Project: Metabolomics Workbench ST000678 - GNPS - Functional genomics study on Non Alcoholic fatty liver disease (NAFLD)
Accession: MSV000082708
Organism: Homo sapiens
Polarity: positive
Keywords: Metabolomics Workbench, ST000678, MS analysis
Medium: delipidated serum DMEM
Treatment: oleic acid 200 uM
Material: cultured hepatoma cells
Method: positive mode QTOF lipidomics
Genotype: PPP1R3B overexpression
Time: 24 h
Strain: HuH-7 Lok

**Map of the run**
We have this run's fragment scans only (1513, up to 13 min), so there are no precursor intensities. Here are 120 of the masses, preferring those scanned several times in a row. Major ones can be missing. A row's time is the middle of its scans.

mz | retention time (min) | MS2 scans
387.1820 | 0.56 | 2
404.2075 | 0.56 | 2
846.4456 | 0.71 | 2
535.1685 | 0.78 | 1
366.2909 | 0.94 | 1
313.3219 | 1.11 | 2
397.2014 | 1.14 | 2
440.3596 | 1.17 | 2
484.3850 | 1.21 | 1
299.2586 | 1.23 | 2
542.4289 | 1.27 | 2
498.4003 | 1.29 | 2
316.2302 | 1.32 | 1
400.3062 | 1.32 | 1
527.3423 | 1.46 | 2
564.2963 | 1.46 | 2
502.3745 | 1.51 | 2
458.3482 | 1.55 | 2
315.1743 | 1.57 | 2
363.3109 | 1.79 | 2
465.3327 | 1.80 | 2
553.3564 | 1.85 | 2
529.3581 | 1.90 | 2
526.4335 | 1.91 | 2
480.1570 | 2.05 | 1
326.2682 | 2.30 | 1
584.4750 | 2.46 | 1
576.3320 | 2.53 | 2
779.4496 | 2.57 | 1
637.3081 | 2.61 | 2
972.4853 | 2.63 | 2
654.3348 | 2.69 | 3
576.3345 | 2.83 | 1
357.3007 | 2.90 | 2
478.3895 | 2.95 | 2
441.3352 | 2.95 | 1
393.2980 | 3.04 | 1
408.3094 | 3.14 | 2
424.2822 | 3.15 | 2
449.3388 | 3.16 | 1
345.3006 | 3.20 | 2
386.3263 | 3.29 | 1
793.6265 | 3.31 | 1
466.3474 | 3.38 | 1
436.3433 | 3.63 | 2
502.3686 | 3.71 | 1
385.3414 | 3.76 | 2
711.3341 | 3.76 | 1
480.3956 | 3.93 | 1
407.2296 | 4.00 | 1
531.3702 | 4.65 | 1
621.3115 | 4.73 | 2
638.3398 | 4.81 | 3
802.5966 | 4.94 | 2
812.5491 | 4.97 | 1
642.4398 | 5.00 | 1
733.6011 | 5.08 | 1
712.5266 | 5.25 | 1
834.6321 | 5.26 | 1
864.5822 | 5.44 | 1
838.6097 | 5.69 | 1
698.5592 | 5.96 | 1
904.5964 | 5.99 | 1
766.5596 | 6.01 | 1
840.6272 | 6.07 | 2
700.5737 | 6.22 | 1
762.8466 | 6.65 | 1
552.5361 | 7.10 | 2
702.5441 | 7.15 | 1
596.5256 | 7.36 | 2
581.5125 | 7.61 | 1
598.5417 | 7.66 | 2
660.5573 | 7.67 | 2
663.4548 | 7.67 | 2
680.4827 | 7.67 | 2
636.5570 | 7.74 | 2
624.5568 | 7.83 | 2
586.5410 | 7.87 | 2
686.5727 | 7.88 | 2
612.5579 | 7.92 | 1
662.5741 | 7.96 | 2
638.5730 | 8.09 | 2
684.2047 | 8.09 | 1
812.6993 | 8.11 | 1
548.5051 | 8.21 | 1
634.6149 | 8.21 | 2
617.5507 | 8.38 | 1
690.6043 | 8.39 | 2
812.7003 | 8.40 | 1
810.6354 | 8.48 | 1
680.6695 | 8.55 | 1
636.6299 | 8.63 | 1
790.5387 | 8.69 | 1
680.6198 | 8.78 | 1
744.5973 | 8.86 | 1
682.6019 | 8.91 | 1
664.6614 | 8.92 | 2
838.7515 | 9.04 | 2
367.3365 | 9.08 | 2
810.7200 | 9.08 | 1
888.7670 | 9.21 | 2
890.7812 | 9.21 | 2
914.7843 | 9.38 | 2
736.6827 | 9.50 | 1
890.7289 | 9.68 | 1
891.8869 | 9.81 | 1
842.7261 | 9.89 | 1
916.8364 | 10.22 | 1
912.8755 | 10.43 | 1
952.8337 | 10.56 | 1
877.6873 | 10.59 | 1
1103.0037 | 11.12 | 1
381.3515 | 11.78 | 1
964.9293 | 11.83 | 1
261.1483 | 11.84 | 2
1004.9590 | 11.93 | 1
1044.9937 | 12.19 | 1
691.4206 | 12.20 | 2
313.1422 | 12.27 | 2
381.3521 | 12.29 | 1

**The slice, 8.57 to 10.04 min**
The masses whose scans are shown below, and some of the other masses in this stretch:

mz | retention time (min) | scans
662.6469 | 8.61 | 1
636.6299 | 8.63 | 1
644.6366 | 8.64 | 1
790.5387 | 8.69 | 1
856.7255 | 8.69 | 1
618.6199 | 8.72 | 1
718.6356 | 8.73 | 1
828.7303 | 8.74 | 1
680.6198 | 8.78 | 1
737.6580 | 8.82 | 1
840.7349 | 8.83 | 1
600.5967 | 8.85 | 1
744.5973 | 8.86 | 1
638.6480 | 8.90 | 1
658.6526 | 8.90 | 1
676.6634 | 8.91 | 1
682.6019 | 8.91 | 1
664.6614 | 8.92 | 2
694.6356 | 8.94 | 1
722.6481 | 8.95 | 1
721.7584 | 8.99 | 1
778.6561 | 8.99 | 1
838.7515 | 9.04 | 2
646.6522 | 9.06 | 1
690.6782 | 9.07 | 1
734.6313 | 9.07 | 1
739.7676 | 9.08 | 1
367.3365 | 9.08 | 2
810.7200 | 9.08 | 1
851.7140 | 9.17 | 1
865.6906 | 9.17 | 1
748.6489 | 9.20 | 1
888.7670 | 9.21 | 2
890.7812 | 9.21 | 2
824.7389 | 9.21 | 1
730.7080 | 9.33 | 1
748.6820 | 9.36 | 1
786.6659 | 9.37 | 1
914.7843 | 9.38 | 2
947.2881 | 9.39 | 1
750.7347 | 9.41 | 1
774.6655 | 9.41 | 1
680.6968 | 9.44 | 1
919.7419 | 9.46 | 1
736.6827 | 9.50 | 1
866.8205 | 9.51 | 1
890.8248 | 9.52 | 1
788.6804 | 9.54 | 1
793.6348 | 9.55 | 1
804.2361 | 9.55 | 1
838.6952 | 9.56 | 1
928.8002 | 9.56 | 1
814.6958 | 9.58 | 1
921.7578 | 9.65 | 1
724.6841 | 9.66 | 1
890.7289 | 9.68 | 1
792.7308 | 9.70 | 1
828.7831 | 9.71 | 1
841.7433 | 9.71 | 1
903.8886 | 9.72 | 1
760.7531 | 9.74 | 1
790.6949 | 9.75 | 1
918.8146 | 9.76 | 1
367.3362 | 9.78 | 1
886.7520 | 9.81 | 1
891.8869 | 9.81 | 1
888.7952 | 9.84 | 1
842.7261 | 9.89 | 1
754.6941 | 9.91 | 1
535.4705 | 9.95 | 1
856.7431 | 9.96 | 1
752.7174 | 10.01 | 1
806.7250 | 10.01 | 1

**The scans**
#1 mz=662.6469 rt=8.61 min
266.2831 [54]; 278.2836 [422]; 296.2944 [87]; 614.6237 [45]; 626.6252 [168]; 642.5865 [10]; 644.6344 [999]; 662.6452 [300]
A weak lead: Cer 43:2;O2, C43H83NO3, [M+H]+.
Peak assignments: 266.2831 = C18H36N+; 278.2836 = C19H36N+; 296.2944 = C19H38NO+; 614.6237 = C42H80NO+ loss of CH4O2; 626.6252 = C43H80NO+ loss of 2 H2O; 644.6344 = C43H82NO2+ loss of H2O; 662.6452 = C43H84NO3+ precursor

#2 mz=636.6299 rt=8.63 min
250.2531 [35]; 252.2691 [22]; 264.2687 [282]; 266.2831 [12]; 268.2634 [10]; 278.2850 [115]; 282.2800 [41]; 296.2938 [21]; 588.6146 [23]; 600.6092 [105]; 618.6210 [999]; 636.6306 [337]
C41H82NO3+; most likely C41H81NO3 as [M+H]+. No structure assigned.
Peak assignments: 264.2687 = C18H34N+; 278.2850 = C19H36N+; 282.2800 = C18H36NO+; 600.6092 = C41H78NO+ loss of 2 H2O; 618.6210 = C41H80NO2+ loss of H2O; 636.6306 = C41H82NO3+ precursor

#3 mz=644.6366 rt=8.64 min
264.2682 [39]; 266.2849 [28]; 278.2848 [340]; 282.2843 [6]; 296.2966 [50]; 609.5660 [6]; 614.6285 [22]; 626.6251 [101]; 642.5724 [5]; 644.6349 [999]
Comes out with scan 1, and the two masses fit one molecule, C43H83NO3, as [M+H]+ there and [M+H-H2O]+ here. That would make the ion C43H82NO2+.
Peak assignments: 264.2682 = C18H34N+; 266.2849 = C18H36N+; 278.2848 = C19H36N+; 626.6251 = C43H80NO+ loss of H2O; 644.6349 = C43H82NO2+ precursor

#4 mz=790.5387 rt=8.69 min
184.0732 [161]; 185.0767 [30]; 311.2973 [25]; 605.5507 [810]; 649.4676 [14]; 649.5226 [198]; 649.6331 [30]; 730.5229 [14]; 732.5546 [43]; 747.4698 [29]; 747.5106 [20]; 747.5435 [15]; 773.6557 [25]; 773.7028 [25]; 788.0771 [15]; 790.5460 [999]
Tentative composition C45H77NO8P+.
Peak assignments: 184.0732 = C5H15NO4P+; 605.5507 = C39H73O4+ loss of C6H4NO4P; 649.5226 = C43H69O4+ loss of C2H8NO4P; 790.5460 = C45H77NO8P+ precursor

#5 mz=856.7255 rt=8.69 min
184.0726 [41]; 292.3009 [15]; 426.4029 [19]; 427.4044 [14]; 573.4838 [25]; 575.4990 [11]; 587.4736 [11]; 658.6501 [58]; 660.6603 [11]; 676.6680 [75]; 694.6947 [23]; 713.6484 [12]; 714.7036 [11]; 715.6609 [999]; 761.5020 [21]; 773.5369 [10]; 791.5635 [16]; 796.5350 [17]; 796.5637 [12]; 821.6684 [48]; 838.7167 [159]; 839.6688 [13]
Likely the lipid HexCer 44:1;O3 (C50H97NO9, [M+H]+).
Peak assignments: 658.6501 = C44H84NO2+ loss of C6H14O7; 715.6609 = C47H87O4+; 838.7167 = C50H96NO8+ loss of H2O

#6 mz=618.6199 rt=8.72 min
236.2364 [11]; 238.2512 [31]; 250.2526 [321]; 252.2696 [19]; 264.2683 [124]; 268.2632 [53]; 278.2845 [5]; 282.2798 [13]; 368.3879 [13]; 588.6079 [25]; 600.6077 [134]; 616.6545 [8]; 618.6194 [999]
[M+H-H2O]+ of Cer 41:1;O2, C41H81NO3 (rule-based lipid annotation).
Peak assignments: 250.2526 = C17H32N+; 252.2696 = C17H34N+; 264.2683 = C18H34N+; 268.2632 = C17H34NO+; 282.2798 = C18H36NO+; 368.3879 = C24H50NO+; 588.6079 = C40H78NO+ loss of CH2O; 600.6077 = C41H78NO+ loss of H2O; 618.6194 = C41H80NO2+ precursor

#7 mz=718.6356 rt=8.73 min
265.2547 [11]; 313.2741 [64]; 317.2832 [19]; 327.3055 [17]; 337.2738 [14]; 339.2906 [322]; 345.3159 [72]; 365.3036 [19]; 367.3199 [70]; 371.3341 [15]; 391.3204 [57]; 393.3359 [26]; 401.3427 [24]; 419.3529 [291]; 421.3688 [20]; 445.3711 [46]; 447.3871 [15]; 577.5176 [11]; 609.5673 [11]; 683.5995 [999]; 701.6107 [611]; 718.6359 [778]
Fragments are those of a diacylglycerol. Mass fits DG 18:1_24:3, C45H80O5, as [M+NH4]+.
Peak assignments: 313.2741 = C19H37O3+; 339.2906 = C21H39O3+; 345.3159 = C24H41O+; 367.3199 = C23H43O3+; 391.3204 = C25H43O3+; 419.3529 = C27H47O3+; 683.5995 = C45H79O4+ loss of H2O + NH3; 701.6107 = C45H81O5+ loss of NH3; 718.6359 = C45H84NO5+ precursor

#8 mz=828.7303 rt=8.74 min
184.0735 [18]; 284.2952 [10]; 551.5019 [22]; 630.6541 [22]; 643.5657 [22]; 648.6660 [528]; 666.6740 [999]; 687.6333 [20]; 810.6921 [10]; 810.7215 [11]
C49H98NO8+; most likely C49H97NO8 as [M+H]+. No structure assigned.
Peak assignments: 648.6660 = C43H86NO2+ loss of C6H12O6; 666.6740 = C43H88NO3+ loss of C6H10O5

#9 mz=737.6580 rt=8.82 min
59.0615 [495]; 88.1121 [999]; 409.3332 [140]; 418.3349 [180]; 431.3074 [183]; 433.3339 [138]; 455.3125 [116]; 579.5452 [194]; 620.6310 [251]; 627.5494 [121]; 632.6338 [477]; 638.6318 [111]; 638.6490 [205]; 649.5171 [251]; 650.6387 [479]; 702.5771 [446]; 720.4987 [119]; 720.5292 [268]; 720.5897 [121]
Tentative composition C48H85N2O3+. This ion alone may not settle the call.

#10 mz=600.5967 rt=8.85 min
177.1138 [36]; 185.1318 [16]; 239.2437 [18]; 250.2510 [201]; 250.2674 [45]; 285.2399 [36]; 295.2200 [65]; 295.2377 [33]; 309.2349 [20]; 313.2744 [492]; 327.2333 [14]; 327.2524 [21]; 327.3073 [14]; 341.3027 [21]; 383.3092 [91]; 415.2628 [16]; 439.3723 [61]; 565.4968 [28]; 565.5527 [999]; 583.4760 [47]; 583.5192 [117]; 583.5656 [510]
Formula candidates: C37H78NO4+ 0.43. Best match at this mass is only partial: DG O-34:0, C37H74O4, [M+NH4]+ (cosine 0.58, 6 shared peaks).

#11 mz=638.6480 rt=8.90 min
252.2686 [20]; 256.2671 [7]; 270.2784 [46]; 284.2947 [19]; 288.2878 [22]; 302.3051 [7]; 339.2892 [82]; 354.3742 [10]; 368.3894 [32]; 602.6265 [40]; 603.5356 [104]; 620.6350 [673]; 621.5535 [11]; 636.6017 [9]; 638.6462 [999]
C41H84NO3+; most likely C41H83NO3 as [M+H]+. No structure assigned.
Peak assignments: 270.2784 = C17H36NO+; 339.2892 = C21H39O3+; 368.3894 = C24H50NO+; 602.6265 = C41H80NO+ loss of 2 H2O; 620.6350 = C41H82NO2+ loss of H2O; 638.6462 = C41H84NO3+ precursor

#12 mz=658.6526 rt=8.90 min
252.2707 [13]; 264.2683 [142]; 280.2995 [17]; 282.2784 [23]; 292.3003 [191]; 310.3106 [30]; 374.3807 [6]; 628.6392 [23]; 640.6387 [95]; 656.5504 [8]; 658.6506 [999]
Composition C44H84NO2+; not identified further.
Peak assignments: 264.2683 = C18H34N+; 280.2995 = C19H38N+; 282.2784 = C18H36NO+; 292.3003 = C20H38N+; 310.3106 = C20H40NO+; 628.6392 = C43H82NO+ loss of CH2O; 640.6387 = C44H82NO+ loss of H2O; 658.6506 = C44H84NO2+ precursor

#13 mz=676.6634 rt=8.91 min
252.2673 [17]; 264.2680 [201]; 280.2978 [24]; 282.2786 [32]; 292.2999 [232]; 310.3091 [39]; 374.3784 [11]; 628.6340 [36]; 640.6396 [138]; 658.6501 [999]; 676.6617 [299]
A weak lead: Cer 44:2;O2, C44H85NO3, [M+H]+.
Peak assignments: 264.2680 = C18H34N+; 292.2999 = C20H38N+; 640.6396 = C44H82NO+ loss of 2 H2O; 658.6501 = C44H84NO2+ loss of H2O; 676.6617 = C44H86NO3+ precursor

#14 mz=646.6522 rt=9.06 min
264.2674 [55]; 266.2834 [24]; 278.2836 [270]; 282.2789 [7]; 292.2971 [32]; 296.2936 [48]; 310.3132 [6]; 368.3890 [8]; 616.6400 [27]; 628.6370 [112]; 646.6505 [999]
Composition C43H84NO2+; not identified further. Likely class: Sphingolipids.
Peak assignments: 264.2674 = C18H34N+; 266.2834 = C18H36N+; 278.2836 = C19H36N+; 296.2936 = C19H38NO+; 616.6400 = C42H82NO+ loss of CH2O; 628.6370 = C43H82NO+ loss of H2O; 646.6505 = C43H84NO2+ precursor

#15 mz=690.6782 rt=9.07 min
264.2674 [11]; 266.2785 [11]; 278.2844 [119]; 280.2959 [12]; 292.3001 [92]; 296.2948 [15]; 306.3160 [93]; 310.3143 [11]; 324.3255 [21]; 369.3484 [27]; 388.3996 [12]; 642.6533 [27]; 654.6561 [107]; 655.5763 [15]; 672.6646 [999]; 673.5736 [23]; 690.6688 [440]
C45H88NO3+; most likely C45H87NO3 as [M+H]+. No structure assigned.
Peak assignments: 278.2844 = C19H36N+; 292.3001 = C20H38N+; 306.3160 = C21H40N+; 654.6561 = C45H84NO+ loss of 2 H2O; 672.6646 = C45H86NO2+ loss of H2O; 690.6688 = C45H88NO3+ precursor

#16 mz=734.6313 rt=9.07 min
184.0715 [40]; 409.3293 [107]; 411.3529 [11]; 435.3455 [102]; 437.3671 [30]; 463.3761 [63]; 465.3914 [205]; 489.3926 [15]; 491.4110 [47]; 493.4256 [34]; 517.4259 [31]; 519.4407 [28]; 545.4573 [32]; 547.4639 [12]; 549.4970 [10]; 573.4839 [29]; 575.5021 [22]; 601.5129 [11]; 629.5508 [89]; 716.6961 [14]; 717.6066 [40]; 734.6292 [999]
[M+NH4]+ of TG 42:3, C45H80O6 (rule-based lipid annotation). Only the total of carbons and double bonds is known.
Peak assignments: 409.3293 = C25H45O4+; 435.3455 = C27H47O4+; 463.3761 = C29H51O4+; 465.3914 = C29H53O4+; 489.3926 = C31H53O4+; 491.4110 = C31H55O4+; 493.4256 = C31H57O4+; 517.4259 = C33H57O4+; 519.4407 = C33H59O4+; 545.4573 = C35H61O4+ loss of C10H23NO2; 575.5021 = C37H67O4+ loss of C8H17NO2; 629.5508 = C41H73O4+ loss of C4H11NO2; 717.6066 = C45H81O6+ loss of NH3; 734.6292 = C45H84NO6+ precursor

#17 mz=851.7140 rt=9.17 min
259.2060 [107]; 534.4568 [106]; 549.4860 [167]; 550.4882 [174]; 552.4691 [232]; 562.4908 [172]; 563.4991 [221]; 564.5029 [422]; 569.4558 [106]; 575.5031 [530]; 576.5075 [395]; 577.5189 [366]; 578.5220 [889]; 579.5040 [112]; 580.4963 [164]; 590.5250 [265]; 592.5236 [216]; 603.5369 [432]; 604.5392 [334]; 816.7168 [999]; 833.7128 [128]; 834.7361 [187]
Tentative composition C55H95O6+.

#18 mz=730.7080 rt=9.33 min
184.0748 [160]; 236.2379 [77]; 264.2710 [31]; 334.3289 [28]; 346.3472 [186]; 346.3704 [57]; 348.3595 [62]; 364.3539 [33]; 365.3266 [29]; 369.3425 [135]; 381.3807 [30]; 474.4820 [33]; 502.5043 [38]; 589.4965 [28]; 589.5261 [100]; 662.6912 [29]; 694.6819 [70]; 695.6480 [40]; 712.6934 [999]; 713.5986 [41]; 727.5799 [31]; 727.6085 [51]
Mass differences fit H2O to 712.6934. Formula candidates: C48H92NO3+ 0.74. Assuming C48H92NO3+: fragment formulas: 712.6934 C48H90NO2+, 346.3472 C24H44N+, 236.2379 C16H30N+. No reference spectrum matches.

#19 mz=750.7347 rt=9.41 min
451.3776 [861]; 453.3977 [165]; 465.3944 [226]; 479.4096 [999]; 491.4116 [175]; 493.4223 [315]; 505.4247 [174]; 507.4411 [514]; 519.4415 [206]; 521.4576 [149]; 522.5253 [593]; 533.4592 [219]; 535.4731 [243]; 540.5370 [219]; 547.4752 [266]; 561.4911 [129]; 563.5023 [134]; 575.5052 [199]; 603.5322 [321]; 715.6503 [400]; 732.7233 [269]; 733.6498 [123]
Mass differences fit H2O to 732.7233. Formula candidates: C48H96NO4+ 0.09. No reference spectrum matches.

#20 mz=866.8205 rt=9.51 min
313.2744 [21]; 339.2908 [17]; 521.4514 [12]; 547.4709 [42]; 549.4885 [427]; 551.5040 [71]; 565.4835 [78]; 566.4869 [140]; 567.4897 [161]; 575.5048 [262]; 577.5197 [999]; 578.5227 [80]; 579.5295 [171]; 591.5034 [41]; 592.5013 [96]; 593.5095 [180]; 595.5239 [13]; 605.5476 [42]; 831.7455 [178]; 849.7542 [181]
Tentative composition C54H108NO6+. Much of the strong signal is not assigned to this ion.

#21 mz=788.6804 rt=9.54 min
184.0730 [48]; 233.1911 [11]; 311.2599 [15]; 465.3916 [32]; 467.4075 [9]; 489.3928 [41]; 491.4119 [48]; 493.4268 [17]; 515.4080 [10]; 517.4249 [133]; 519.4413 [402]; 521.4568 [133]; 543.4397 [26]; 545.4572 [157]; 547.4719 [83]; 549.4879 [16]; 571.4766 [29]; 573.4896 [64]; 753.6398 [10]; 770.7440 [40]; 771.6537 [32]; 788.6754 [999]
[M+NH4]+ of TG 46:4, C49H86O6 (rule-based lipid annotation).
Peak assignments: 465.3916 = C29H53O4+; 489.3928 = C31H53O4+; 491.4119 = C31H55O4+; 493.4268 = C31H57O4+; 517.4249 = C33H57O4+; 519.4413 = C33H59O4+; 521.4568 = C33H61O4+; 543.4397 = C35H59O4+; 545.4572 = C35H61O4+; 547.4719 = C35H63O4+; 573.4896 = C37H65O4+; 771.6537 = C49H87O6+ loss of NH3; 788.6754 = C49H90NO6+ precursor

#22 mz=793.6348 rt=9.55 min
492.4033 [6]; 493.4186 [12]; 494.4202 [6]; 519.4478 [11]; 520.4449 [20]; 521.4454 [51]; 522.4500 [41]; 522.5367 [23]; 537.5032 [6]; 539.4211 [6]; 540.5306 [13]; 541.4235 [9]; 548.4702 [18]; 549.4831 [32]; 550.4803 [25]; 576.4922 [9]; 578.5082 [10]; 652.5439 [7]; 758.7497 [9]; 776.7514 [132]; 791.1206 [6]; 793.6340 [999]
Elutes with scan 21, and the two masses fit one molecule, C49H86O6, as [M+NH4]+ there and [M+Na]+ here. The ion is then C49H86NaO6+.

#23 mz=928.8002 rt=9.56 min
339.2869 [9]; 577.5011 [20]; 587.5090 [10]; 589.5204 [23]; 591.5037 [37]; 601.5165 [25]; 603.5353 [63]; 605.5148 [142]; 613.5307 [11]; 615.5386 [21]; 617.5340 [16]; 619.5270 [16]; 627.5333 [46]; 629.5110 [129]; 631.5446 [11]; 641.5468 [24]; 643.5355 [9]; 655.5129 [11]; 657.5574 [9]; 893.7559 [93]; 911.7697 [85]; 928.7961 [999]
Tentative composition C58H106NO7+. This ion alone may not settle the call.
Peak assignments: 577.5011 = C33H69O7+; 589.5204 = C38H69O4+; 601.5165 = C39H69O4+; 603.5353 = C39H71O4+; 605.5148 = C38H69O5+; 617.5340 = C36H73O7+; 619.5270 = C39H71O5+; 627.5333 = C41H71O4+; 629.5110 = C40H69O5+; 893.7559 = C58H101O6+ loss of H2O + NH3; 911.7697 = C58H103O7+ loss of NH3; 928.7961 = C58H106NO7+ precursor

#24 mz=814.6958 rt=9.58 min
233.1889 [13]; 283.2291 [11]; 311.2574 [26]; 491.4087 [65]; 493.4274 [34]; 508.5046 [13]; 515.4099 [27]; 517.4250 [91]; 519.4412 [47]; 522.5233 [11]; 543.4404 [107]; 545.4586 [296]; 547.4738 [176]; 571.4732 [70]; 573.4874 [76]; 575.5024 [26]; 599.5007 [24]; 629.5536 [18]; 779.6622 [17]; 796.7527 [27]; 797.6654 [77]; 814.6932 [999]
Level 3: TG 48:5 | C51H88O6 | [M+NH4]+.
Peak assignments: 233.1889 = C16H25O+; 311.2574 = C19H35O3+; 491.4087 = C31H55O4+; 515.4099 = C33H55O4+; 517.4250 = C33H57O4+; 519.4412 = C33H59O4+; 543.4404 = C35H59O4+; 545.4586 = C35H61O4+; 547.4738 = C35H63O4+; 571.4732 = C37H63O4+; 573.4874 = C37H65O4+; 575.5024 = C37H67O4+; 599.5007 = C39H67O4+; 629.5536 = C41H73O4+ loss of C10H19NO2; 797.6654 = C51H89O6+ loss of NH3; 814.6932 = C51H92NO6+ precursor

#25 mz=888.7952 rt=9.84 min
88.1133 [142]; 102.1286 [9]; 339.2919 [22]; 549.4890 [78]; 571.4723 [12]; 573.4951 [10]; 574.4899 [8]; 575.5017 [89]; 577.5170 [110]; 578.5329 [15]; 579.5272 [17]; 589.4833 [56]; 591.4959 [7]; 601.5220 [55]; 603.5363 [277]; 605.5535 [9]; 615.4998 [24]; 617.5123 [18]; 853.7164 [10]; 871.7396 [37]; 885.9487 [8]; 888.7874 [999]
Tentative composition C56H104NO6+.

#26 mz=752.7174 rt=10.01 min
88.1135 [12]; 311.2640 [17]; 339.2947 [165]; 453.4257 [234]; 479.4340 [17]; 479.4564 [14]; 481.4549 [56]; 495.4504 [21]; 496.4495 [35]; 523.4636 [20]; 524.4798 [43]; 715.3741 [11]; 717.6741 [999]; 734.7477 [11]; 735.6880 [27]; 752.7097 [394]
Formula candidates: C47H94NO5+ 0.18. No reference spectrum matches.

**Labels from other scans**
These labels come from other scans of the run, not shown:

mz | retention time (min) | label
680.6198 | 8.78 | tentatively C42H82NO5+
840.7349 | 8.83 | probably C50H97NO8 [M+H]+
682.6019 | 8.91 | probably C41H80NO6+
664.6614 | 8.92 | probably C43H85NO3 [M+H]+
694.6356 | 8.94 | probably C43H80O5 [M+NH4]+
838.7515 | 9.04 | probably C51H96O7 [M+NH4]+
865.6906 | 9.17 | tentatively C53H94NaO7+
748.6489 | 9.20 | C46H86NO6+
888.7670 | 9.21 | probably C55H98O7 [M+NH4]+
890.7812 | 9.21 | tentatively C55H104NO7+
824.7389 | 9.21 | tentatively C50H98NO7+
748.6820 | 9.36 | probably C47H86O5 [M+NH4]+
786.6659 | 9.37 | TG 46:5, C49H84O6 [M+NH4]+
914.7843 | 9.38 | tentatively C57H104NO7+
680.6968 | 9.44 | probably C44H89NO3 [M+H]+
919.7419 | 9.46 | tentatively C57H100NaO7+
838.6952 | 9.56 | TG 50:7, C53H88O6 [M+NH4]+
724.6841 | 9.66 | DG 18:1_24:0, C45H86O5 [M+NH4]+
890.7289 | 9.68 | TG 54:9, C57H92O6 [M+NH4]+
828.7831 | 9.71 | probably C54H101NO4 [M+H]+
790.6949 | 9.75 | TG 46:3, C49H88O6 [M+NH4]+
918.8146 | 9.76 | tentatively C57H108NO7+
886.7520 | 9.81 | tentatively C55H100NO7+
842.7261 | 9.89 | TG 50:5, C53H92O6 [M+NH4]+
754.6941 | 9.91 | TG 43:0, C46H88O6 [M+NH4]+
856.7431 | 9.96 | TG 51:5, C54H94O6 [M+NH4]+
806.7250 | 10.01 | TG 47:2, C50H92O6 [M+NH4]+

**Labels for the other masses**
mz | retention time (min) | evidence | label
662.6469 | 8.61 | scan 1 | tentatively Cer 43:2;O2, C43H83NO3 [M+H]+
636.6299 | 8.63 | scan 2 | probably C41H81NO3 [M+H]+
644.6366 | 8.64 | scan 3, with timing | probably [M+H-H2O]+ of the molecule that gives 662.6469 (tentatively Cer 43:2;O2)
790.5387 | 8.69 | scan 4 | tentatively C45H77NO8P+
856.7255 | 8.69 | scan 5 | likely HexCer 44:1;O3, C50H97NO9 [M+H]+
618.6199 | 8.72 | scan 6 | Cer 41:1;O2, C41H81NO3 [M+H-H2O]+
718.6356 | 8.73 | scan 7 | DG 18:1_24:3, C45H80O5 [M+NH4]+
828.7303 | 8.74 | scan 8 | probably C49H97NO8 [M+H]+
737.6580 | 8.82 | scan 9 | tentatively C48H85N2O3+
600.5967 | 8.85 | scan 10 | unknown
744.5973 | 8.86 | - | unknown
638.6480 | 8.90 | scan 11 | probably C41H83NO3 [M+H]+
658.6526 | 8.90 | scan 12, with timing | probably [M+H-H2O]+ of the molecule that gives 676.6634 (tentatively Cer 44:2;O2)
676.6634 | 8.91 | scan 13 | tentatively Cer 44:2;O2, C44H85NO3 [M+H]+
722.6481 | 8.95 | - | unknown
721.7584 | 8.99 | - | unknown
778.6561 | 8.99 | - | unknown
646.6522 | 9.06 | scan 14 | C43H84NO2+
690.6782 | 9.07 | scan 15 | probably C45H87NO3 [M+H]+
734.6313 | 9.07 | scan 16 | TG 42:3, C45H80O6 [M+NH4]+
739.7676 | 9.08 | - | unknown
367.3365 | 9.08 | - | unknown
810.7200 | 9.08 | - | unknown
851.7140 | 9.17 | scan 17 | tentatively C55H95O6+
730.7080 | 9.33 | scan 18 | unknown
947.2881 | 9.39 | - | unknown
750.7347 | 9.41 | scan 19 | unknown
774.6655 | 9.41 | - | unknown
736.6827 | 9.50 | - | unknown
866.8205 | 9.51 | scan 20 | tentatively C54H108NO6+ (the spectrum may be mixed)
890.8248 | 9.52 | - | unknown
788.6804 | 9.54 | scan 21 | TG 46:4, C49H86O6 [M+NH4]+
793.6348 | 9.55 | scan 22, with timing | probably [M+Na]+ of the molecule that gives 788.6804 (TG 46:4)
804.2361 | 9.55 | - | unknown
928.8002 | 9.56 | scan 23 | tentatively C58H106NO7+
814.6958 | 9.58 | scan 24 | TG 48:5, C51H88O6 [M+NH4]+
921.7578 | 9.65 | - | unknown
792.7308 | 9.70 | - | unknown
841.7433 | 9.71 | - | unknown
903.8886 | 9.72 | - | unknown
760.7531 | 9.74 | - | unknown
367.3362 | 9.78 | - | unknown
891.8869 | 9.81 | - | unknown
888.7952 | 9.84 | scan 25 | perhaps an isotope peak of C56H104NO6+
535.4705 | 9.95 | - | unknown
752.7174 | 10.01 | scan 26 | unknown

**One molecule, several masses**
- At 8.61 min, 2 masses probably come from one molecule, tentatively Cer 43:2;O2 (C43H83NO3): 662.6469 [M+H]+ and 644.6366 [M+H-H2O]+.
- At 8.91 min, 2 masses probably come from one molecule, tentatively Cer 44:2;O2 (C44H85NO3): 676.6634 [M+H]+ and 658.6526 [M+H-H2O]+.
- At 9.54 min, 2 masses probably come from one molecule, TG 46:4 (C49H86O6): 788.6804 [M+NH4]+ and 793.6348 [M+Na]+.